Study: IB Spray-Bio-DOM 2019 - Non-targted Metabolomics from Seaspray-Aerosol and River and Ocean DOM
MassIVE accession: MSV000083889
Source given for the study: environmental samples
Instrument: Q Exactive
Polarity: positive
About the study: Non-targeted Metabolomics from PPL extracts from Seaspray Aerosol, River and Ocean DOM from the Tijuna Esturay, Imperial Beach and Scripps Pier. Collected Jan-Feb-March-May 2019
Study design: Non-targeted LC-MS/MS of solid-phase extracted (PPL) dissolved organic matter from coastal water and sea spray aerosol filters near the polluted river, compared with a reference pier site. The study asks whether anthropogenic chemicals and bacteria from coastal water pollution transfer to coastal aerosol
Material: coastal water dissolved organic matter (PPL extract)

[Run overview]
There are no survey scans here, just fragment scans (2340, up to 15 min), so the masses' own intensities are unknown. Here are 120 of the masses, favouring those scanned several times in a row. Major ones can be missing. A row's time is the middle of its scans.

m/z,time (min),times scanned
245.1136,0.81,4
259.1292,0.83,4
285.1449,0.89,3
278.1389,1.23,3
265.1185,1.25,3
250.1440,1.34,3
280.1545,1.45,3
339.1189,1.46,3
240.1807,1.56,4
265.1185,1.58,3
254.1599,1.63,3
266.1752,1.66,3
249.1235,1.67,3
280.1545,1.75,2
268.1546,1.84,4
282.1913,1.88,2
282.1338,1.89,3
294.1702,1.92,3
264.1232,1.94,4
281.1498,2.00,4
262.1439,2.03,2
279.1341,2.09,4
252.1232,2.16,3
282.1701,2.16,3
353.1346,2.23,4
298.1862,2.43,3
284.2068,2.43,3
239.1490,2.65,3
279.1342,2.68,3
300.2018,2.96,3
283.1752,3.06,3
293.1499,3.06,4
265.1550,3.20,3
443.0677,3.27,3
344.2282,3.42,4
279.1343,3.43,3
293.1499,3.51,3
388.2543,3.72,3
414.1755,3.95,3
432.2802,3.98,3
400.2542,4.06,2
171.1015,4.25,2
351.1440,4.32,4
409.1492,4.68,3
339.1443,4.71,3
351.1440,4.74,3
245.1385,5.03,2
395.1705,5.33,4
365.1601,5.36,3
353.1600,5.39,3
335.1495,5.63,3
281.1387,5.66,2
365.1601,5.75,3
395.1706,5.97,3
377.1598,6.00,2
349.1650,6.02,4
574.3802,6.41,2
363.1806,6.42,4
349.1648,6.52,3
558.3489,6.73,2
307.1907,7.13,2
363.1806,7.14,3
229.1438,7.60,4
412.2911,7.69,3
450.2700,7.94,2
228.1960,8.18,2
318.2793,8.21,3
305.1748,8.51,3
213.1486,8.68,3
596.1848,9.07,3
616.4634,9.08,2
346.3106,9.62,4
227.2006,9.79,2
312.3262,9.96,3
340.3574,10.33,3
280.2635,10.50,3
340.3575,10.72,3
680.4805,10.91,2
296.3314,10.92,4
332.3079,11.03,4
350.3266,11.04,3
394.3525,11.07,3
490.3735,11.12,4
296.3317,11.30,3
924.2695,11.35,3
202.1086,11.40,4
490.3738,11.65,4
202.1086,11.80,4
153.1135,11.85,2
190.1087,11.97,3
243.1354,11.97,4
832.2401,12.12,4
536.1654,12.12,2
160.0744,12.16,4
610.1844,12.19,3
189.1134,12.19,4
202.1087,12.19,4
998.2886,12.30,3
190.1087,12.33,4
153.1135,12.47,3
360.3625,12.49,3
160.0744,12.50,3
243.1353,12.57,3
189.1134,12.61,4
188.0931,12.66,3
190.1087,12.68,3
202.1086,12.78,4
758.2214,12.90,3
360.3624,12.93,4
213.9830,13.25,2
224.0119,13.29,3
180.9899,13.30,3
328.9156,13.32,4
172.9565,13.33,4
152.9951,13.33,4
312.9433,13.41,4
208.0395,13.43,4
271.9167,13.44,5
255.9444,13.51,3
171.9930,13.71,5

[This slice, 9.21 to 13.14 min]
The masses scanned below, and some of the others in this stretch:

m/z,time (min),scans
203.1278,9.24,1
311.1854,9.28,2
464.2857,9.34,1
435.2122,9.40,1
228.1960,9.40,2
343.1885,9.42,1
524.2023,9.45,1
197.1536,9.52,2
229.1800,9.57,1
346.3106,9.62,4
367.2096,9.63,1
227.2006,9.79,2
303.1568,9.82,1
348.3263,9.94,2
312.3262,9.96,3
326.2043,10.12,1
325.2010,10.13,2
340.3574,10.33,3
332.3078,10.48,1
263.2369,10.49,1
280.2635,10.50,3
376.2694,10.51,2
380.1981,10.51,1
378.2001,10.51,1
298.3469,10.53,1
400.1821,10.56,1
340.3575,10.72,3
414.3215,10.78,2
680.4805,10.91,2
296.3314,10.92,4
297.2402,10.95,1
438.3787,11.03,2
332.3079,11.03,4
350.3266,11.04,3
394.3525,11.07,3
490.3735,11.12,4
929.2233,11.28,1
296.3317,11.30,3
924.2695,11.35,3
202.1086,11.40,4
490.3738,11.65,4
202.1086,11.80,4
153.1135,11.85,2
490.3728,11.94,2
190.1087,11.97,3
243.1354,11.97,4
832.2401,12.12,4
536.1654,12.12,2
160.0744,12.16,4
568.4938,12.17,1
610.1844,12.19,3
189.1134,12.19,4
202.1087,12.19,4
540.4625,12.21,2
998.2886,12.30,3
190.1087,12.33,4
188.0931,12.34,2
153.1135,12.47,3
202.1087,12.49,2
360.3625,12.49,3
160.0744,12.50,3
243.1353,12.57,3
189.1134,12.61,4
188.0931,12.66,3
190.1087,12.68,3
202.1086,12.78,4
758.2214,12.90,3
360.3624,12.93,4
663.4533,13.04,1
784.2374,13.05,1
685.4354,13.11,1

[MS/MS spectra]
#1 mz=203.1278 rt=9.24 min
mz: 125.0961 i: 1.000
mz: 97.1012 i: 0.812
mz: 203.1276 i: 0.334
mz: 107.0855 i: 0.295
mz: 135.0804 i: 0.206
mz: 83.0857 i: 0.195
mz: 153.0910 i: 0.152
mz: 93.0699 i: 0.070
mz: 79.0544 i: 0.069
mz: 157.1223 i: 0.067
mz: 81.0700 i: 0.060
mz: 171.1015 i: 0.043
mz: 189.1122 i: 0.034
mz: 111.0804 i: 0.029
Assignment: Ion formula C10H19O4+; adduct and structure open. Possibly formed in the source.
Peak assignments:
  m/z 79.0544 C6H7+
  m/z 81.0700 C6H9+
  m/z 83.0857 C6H11+
  m/z 93.0699 C7H9+
  m/z 97.1012 C7H13+
  m/z 107.0855 C8H11+
  m/z 125.0961 C8H13O+ loss of C2H6O3
  m/z 135.0804 C9H11O+
  m/z 153.0910 C9H13O2+
  m/z 157.1223 C9H17O2+ loss of CH2O2
  m/z 171.1015 C9H15O3+ loss of CH4O
  m/z 203.1276 C10H19O4+ precursor

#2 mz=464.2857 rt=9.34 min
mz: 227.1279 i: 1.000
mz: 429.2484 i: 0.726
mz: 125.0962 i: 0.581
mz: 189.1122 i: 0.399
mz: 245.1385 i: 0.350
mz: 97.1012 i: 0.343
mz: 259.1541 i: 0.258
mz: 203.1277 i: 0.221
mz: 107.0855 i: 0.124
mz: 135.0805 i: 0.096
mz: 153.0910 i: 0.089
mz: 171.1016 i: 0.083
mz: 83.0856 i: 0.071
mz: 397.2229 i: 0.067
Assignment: Ion C22H42NO9+, likely [M+NH4]+ of C22H38O9; structure open.
Structure candidates for C22H38O9 [M+NH4]+, most likely first:
  5% COC(=O)CCCCCCCC(=O)OCC(O)COC(=O)CCCCCCCC(=O)O (in silico)
  4% COC(=O)CCCCCCCC(=O)OC(CO)COC(=O)CCCCCCCC(=O)O (in silico)
  4% COC(=O)CCCCCCCC(=O)OCC(CO)OC(=O)CCCCCCCC(=O)O (in silico)
  87% not listed
Peak assignments:
  m/z 83.0856 C6H11+
  m/z 97.1012 C7H13+
  m/z 107.0855 C8H11+
  m/z 125.0962 C8H13O+
  m/z 135.0805 C9H11O+
  m/z 153.0910 C9H13O2+
  m/z 171.1016 C9H15O3+
  m/z 189.1122 C9H17O4+
  m/z 203.1277 C10H19O4+
  m/z 227.1279 C12H19O4+
  m/z 245.1385 C12H21O5+
  m/z 259.1541 C13H23O5+
  m/z 397.2229 C21H33O7+
  m/z 429.2484 C22H37O8+ loss of H2O + NH3

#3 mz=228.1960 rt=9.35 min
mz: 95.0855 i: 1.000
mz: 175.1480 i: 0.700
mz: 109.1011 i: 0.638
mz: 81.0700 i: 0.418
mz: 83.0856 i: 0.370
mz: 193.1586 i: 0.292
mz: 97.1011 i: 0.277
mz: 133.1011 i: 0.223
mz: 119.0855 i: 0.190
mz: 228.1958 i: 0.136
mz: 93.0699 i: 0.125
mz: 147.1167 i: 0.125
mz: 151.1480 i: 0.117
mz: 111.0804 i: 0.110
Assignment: Ion formula C13H26NO2+; adduct and structure open. Likely class: Fatty Acyls.
Peak assignments:
  m/z 81.0700 C6H9+
  m/z 83.0856 C6H11+
  m/z 93.0699 C7H9+
  m/z 95.0855 C7H11+
  m/z 97.1011 C7H13+
  m/z 109.1011 C8H13+
  m/z 111.0804 C7H11O+
  m/z 119.0855 C9H11+
  m/z 133.1011 C10H13+
  m/z 147.1167 C11H15+
  m/z 151.1480 C11H19+ loss of C2H7NO2
  m/z 175.1480 C13H19+ loss of 2 H2O + NH3
  m/z 193.1586 C13H21O+ loss of H2O + NH3
  m/z 228.1958 C13H26NO2+ precursor

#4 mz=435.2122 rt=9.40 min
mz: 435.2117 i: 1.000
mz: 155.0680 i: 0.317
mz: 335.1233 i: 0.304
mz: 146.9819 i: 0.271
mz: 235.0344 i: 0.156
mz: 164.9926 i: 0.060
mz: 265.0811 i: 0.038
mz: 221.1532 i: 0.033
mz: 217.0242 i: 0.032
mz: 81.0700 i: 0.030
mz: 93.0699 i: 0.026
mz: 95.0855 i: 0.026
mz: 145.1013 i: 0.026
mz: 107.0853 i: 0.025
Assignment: Ion C18H37NaO8P+, likely [M+Na]+ of C18H37O8P; structure open. Likely class: Organic phosphoric acids and derivatives.
Structure candidates for C18H37O8P [M+Na]+, most likely first:
  43% bis(2-butoxyethyl) 2-(4-oxobutoxy)ethyl phosphate, CCCCOCCOP(=O)(OCCOCCCC)OCCOCCCC=O
  57% not listed
Peak assignments:
  m/z 81.0700 C6H9+
  m/z 93.0699 C7H9+
  m/z 95.0855 C7H11+
  m/z 107.0853 C8H11+
  m/z 145.1013 C11H13+
  m/z 146.9819 C2H5NaO4P+
  m/z 155.0680 C6H12NaO3+
  m/z 164.9926 C2H7NaO5P+
  m/z 217.0242 C6H11NaO5P+
  m/z 221.1532 C14H21O2+
  m/z 235.0344 C6H13NaO6P+
  m/z 265.0811 C8H19NaO6P+
  m/z 335.1233 C12H25NaO7P+
  m/z 435.2117 C18H37NaO8P+ precursor

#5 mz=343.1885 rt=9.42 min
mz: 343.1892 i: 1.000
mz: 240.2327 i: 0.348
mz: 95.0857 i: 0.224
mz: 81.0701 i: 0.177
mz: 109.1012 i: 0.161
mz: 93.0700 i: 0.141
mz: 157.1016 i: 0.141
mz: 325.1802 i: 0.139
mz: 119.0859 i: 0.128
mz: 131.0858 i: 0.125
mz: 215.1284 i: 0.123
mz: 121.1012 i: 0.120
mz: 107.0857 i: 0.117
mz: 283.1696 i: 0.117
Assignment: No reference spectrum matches. No confident formula. Small ions: 157.1016 C12H13+, 131.0858 C10H11+, 121.1012 C9H13+, 119.0859 C9H11+, 109.1012 C8H13+, 107.0857 C8H11+, 95.0857 C7H11+, 93.0700 C7H9+, 81.0701 C6H9+.

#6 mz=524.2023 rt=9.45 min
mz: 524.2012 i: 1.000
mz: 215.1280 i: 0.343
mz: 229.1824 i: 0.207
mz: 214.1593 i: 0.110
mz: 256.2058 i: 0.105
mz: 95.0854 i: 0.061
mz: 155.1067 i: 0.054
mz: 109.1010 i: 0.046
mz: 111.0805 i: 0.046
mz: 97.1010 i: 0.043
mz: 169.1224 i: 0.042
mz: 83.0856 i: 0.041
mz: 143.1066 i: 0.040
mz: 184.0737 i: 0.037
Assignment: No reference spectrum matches. Candidate ion formulas, none certain: C27H30N3O8+ 0.27. Small ions: 169.1224 C10H17O2+, 155.1067 C9H15O2+, 143.1066 C8H15O2+, 111.0805 C7H11O+, 109.1010 C8H13+, 97.1010 C7H13+, 95.0854 C7H11+, 83.0856 C6H11+.

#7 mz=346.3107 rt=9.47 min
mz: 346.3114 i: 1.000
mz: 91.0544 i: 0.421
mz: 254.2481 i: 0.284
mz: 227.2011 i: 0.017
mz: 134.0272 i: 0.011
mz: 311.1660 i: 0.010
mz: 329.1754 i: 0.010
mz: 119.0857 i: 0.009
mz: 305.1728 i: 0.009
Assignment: Ion C23H40NO+, likely [M]+ of C23H40NO; structure open. Likely class: Benzene and substituted derivatives.
Structure candidates for C23H40NO [M]+, most likely first:
  6% CC(=O)CCCCCCCCCCCC[N+](C)(C)Cc1ccccc1
  4% CCCCCCCCCCCC(=O)CC[N+](C)(C)Cc1ccccc1 (in silico)
  3% CCCCCCCCC(=O)CCCCC[N+](C)(C)Cc1ccccc1 (in silico)
  87% not listed
Peak assignments:
  m/z 91.0544 C7H7+
  m/z 254.2481 C16H32NO+ loss of C7H8
  m/z 346.3114 C23H40NO+ precursor

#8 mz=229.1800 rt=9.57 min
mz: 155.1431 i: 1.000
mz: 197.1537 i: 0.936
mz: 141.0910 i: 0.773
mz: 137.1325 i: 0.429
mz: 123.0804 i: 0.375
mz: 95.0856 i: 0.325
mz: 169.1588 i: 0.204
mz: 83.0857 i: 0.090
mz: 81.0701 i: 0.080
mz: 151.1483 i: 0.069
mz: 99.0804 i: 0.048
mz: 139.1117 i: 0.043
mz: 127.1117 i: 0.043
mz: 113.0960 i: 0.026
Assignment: Ion formula C13H25O3+; adduct and structure open.
Peak assignments:
  m/z 81.0701 C6H9+
  m/z 83.0857 C6H11+
  m/z 95.0856 C7H11+
  m/z 99.0804 C6H11O+
  m/z 123.0804 C8H11O+
  m/z 127.1117 C8H15O+
  m/z 137.1325 C10H17+ loss of C3H8O3
  m/z 139.1117 C9H15O+ loss of C4H10O2
  m/z 141.0910 C8H13O2+ loss of C5H12O
  m/z 151.1483 C11H19+ loss of C2H6O3
  m/z 155.1431 C10H19O+ loss of C3H6O2
  m/z 169.1588 C11H21O+ loss of C2H4O2
  m/z 197.1537 C12H21O2+ loss of CH4O

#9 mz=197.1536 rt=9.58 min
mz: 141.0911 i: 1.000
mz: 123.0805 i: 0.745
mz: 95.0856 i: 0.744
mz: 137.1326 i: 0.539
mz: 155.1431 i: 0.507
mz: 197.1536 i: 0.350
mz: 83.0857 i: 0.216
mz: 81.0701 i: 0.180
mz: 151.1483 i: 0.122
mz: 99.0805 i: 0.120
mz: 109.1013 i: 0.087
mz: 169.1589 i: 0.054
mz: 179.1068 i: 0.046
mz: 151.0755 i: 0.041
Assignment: Ion formula C12H21O2+; adduct and structure open.
Peak assignments:
  m/z 81.0701 C6H9+
  m/z 83.0857 C6H11+
  m/z 95.0856 C7H11+
  m/z 99.0805 C6H11O+ loss of C6H10O
  m/z 109.1013 C8H13+ loss of C4H8O2
  m/z 123.0805 C8H11O+ loss of C4H10O
  m/z 137.1326 C10H17+ loss of C2H4O2
  m/z 141.0911 C8H13O2+ loss of C4H8
  m/z 151.1483 C11H19+ loss of CH2O2
  m/z 155.1431 C10H19O+ loss of C2H2O
  m/z 169.1589 C11H21O+ loss of CO
  m/z 197.1536 C12H21O2+ precursor

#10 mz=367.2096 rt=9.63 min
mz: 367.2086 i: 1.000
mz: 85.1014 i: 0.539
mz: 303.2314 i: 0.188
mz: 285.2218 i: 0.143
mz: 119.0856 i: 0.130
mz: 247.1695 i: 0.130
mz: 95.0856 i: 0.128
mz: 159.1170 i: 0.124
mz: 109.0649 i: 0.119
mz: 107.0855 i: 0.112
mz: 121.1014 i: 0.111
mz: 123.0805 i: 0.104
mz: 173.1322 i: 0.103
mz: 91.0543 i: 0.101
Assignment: Ion C18H32NaO6+, likely [M+Na]+ of C18H32O6; structure open. This ion alone may not settle the call.
Peak assignments:
  m/z 85.1014 C6H13+
  m/z 91.0543 C7H7+
  m/z 95.0856 C7H11+
  m/z 107.0855 C8H11+
  m/z 109.0649 C7H9O+
  m/z 119.0856 C9H11+
  m/z 121.1014 C9H13+
  m/z 123.0805 C8H11O+
  m/z 159.1170 C12H15+
  m/z 173.1322 C13H17+
  m/z 247.1695 C16H23O2+
  m/z 367.2086 C18H32NaO6+ precursor

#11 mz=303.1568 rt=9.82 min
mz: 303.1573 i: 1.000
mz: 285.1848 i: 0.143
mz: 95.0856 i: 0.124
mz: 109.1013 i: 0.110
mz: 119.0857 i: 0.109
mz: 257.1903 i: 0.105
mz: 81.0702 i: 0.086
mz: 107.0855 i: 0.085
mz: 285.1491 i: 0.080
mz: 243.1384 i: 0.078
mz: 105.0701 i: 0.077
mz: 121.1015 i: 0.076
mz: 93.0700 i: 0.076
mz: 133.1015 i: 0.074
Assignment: Tentative composition C16H24NaO4+.
Peak assignments:
  m/z 81.0702 C6H9+
  m/z 93.0700 C7H9+
  m/z 95.0856 C7H11+
  m/z 105.0701 C8H9+
  m/z 107.0855 C8H11+
  m/z 109.1013 C8H13+
  m/z 119.0857 C9H11+
  m/z 121.1015 C9H13+
  m/z 133.1015 C10H13+
  m/z 243.1384 C16H19O2+
  m/z 303.1573 C16H24NaO4+ precursor

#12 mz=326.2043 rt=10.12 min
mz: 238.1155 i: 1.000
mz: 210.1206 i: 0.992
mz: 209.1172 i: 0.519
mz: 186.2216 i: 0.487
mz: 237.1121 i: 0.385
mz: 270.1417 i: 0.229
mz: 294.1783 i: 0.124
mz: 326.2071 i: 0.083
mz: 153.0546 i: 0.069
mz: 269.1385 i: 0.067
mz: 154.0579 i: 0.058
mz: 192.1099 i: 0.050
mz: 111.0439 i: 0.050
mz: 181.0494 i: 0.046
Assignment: Ion formula C18H29O5+; adduct and structure open. What was isolated is the M+1 isotope of that ion.

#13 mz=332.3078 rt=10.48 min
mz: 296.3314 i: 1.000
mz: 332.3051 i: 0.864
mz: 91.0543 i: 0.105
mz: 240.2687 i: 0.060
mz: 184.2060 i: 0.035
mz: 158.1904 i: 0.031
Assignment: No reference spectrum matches. Candidate ion formulas, none certain: C20H43ClN+ 0.10. Neutral losses: HCl to 296.3314. Small ions: 91.0543 C7H7+.

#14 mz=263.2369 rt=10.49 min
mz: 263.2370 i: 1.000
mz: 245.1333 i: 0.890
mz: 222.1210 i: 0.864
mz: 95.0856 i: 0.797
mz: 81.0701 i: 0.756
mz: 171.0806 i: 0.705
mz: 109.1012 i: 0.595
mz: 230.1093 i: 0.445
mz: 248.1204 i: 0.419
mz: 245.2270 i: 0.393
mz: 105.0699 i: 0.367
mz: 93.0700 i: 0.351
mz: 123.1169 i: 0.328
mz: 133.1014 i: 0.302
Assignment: Ion formula C18H31O+; adduct and structure open.
Peak assignments:
  m/z 81.0701 C6H9+
  m/z 93.0700 C7H9+
  m/z 95.0856 C7H11+
  m/z 105.0699 C8H9+
  m/z 109.1012 C8H13+
  m/z 123.1169 C9H15+
  m/z 133.1014 C10H13+
  m/z 245.2270 C18H29+ loss of H2O
  m/z 263.2370 C18H31O+ precursor

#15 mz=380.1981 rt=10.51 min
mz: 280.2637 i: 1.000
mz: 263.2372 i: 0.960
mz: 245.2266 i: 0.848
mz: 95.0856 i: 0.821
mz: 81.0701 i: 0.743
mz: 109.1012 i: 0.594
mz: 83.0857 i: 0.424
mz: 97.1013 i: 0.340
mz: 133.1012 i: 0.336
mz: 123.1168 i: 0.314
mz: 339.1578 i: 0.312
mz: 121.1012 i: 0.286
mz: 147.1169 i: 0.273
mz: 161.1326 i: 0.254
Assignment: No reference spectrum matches. No confident formula. Small ions: 161.1326 C12H17+, 147.1169 C11H15+, 133.1012 C10H13+, 123.1168 C9H15+, 121.1012 C9H13+, 109.1012 C8H13+, 97.1013 C7H13+, 95.0856 C7H11+, 83.0857 C6H11+, 81.0701 C6H9+.

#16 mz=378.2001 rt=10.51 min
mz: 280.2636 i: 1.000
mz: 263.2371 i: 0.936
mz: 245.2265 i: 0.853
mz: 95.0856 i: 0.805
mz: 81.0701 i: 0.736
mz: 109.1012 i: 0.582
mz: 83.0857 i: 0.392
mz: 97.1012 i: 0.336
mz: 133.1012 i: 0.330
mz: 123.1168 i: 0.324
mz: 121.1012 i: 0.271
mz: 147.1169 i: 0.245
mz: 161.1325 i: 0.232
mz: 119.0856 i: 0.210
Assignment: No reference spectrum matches. No confident formula. Small ions: 161.1325 C12H17+, 147.1169 C11H15+, 133.1012 C10H13+, 123.1168 C9H15+, 121.1012 C9H13+, 119.0856 C9H11+, 109.1012 C8H13+, 97.1012 C7H13+, 95.0856 C7H11+, 83.0857 C6H11+, 81.0701 C6H9+.

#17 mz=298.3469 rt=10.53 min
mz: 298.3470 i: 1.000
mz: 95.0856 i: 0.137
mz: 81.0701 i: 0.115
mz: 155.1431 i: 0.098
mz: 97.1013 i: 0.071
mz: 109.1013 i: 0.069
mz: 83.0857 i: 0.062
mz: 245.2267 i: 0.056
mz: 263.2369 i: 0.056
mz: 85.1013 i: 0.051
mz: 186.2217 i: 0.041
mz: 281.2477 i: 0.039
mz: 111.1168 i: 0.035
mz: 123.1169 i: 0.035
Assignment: Tentative composition C20H44N+.

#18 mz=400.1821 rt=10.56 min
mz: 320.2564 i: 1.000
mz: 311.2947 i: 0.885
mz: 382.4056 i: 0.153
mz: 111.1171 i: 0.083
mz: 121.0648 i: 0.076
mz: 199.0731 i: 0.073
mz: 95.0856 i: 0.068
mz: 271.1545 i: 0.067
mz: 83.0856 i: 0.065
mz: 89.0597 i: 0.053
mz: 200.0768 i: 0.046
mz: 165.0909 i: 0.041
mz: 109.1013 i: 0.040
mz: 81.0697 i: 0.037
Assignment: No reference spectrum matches. No confident formula. Small ions: 121.0648 C8H9O+, 111.1171 C8H15+, 95.0856 C7H11+, 89.0597 C4H9O2+, 83.0856 C6H11+.

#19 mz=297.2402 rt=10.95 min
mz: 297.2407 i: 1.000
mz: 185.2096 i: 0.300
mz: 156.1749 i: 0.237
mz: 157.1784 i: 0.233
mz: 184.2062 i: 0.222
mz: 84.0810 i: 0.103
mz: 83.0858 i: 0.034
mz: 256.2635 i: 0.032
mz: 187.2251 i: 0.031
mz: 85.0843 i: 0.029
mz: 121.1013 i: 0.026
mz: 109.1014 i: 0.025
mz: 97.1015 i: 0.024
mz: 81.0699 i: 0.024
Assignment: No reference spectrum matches. No confident formula. Small ions: 97.1015 C7H13+, 84.0810 C5H10N+, 83.0858 C6H11+, 81.0699 C6H9+. Often a marker: 84.0810 (lysine or pipecolate immonium); isomers are possible.

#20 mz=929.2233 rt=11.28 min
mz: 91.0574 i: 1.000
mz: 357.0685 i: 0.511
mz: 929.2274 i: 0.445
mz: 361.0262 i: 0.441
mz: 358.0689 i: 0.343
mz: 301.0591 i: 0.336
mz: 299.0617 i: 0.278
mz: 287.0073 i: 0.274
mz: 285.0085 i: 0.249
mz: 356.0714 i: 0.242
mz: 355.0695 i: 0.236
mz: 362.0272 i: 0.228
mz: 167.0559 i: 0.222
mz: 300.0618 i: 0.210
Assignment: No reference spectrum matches. No confident formula.

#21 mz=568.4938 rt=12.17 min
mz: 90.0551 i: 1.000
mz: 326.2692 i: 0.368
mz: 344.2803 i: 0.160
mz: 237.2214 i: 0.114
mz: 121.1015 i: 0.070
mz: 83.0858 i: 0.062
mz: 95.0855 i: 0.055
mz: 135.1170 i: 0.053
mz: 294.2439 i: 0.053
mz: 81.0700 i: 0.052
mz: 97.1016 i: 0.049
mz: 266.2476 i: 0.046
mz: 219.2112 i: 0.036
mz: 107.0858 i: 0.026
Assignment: Ion C34H66NO5+, likely [M+H]+ of C34H65NO5; structure open. Likely class: Carboxylic acids and derivatives.
Structure candidates for C34H65NO5 [M+H]+, most likely first:
  8% COC(=O)CNC(=O)CC(CCCCCCCCCCC(C)C)OC(=O)CCCCCCCCCCCC(C)C (in silico)
  7% CCCCCCCCCCCCCC(CC(=O)NCC(=O)OC)OC(=O)CCCCCCCCCCCC(C)C (in silico)
  85% not listed
Peak assignments:
  m/z 81.0700 C6H9+
  m/z 83.0858 C6H11+
  m/z 90.0551 C3H8NO2+
  m/z 95.0855 C7H11+
  m/z 97.1016 C7H13+
  m/z 121.1015 C9H13+
  m/z 135.1170 C10H15+
  m/z 237.2214 C16H29O+
  m/z 266.2476 C17H32NO+
  m/z 294.2439 C18H32NO2+
  m/z 326.2692 C19H36NO3+
  m/z 344.2803 C19H38NO4+

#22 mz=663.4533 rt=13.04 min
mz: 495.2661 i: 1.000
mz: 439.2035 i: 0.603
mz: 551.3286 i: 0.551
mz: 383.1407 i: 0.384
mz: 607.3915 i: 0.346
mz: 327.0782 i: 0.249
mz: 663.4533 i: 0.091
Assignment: Neutral formula C42H63O4P ([M+H]+); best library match Tris(2,4-di-tert-butylphenyl)phosphate, SMILES CC(C)(C)c1ccc(OP(=O)(Oc2ccc(C(C)(C)C)cc2C(C)(C)C)Oc2ccc(C(C)(C)C)cc2C(C)(C)C)c(C(C)(C)C)c1. Belongs to Organic phosphoric acids and derivatives.
Peak assignments:
  m/z 383.1407 C22H24O4P+
  m/z 439.2035 C26H32O4P+
  m/z 495.2661 C30H40O4P+
  m/z 551.3286 C34H48O4P+
  m/z 607.3915 C38H56O4P+ loss of C4H8
  m/z 663.4533 C42H64O4P+ precursor

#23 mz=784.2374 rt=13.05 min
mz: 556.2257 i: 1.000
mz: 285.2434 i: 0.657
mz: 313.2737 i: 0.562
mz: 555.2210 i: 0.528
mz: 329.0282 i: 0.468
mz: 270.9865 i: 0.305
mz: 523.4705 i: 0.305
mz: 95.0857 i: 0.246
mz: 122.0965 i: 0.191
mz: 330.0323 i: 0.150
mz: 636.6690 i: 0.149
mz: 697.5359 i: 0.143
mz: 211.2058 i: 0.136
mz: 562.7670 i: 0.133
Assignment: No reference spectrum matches. No confident formula. Small ions: 122.0965 C8H12N+, 95.0857 C7H11+.

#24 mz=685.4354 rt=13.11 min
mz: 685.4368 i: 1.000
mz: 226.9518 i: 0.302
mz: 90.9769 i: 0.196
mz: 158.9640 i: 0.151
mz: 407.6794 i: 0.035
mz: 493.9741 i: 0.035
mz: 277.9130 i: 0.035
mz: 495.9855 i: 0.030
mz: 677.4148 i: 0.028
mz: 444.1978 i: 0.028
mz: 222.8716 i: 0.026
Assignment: Appears at about the same time as scan 22, and the two masses fit one molecule, C42H63O4P, as [M+H]+ there and [M+Na]+ here. So this ion is probably C42H63NaO4P+.

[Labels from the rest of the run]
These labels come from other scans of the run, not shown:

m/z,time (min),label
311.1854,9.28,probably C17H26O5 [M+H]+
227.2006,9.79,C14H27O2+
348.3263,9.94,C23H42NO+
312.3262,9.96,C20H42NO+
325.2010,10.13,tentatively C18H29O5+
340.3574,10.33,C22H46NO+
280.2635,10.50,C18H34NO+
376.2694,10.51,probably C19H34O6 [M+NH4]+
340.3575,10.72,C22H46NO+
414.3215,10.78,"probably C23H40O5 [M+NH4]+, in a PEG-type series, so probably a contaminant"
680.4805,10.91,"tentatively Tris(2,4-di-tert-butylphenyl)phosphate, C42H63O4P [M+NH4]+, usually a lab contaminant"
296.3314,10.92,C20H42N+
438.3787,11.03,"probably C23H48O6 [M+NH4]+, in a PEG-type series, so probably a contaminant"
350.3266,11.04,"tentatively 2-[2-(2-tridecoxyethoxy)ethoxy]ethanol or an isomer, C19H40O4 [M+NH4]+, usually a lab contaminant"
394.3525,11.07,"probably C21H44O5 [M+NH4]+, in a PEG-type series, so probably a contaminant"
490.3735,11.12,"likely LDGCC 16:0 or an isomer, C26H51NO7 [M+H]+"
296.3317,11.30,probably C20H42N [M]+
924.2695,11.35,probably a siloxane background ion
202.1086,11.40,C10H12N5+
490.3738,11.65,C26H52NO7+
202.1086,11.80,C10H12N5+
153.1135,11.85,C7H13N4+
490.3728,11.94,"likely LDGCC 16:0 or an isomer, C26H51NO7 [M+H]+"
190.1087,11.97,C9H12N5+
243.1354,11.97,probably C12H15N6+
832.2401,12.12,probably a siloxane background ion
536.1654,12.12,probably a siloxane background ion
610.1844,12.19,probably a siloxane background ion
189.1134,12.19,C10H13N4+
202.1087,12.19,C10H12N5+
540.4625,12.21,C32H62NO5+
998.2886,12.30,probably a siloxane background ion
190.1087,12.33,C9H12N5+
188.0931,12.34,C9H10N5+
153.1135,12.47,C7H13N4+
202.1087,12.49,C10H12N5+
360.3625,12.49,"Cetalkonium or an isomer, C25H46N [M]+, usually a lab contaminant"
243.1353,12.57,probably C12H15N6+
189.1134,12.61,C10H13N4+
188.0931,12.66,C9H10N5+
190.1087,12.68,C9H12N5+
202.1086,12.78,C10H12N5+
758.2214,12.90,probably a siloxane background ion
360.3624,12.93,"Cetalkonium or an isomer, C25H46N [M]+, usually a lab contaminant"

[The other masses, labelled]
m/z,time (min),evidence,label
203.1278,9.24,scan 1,C10H19O4+
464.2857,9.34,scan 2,probably C22H38O9 [M+NH4]+
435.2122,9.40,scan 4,probably C18H37O8P [M+Na]+
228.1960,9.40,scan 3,C13H26NO2+
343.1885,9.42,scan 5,no label
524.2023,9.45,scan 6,no label
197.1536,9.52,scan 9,C12H21O2+
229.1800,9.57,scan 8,C13H25O3+
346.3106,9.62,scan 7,probably C23H40NO [M]+
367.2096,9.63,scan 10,probably C18H32O6 [M+Na]+
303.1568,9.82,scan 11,tentatively C16H24NaO4+
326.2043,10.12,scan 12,perhaps an isotope peak of C18H29O5+
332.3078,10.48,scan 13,no label
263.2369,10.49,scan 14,C18H31O+
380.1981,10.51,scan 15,no label
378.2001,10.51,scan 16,no label
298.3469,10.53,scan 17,tentatively C20H44N+
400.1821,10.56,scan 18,no label
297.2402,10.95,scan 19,no label
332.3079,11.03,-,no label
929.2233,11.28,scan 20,no label
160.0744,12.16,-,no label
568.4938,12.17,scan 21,probably C34H65NO5 [M+H]+
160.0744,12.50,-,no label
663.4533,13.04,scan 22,"putatively Tris(2,4-di-tert-butylphenyl)phosphate, C42H63O4P [M+H]+, usually a lab contaminant"
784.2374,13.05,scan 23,no label
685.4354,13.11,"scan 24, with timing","probably [M+Na]+ of the molecule that gives 663.4533 (putatively Tris(2,4-di-tert-butylphenyl)phosphate), usually a lab contaminant"

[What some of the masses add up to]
- At 13.04 min, 2 masses probably come from one molecule, putatively Tris(2,4-di-tert-butylphenyl)phosphate (C42H63O4P), usually a lab contaminant: 663.4533 [M+H]+ and 685.4354 [M+Na]+.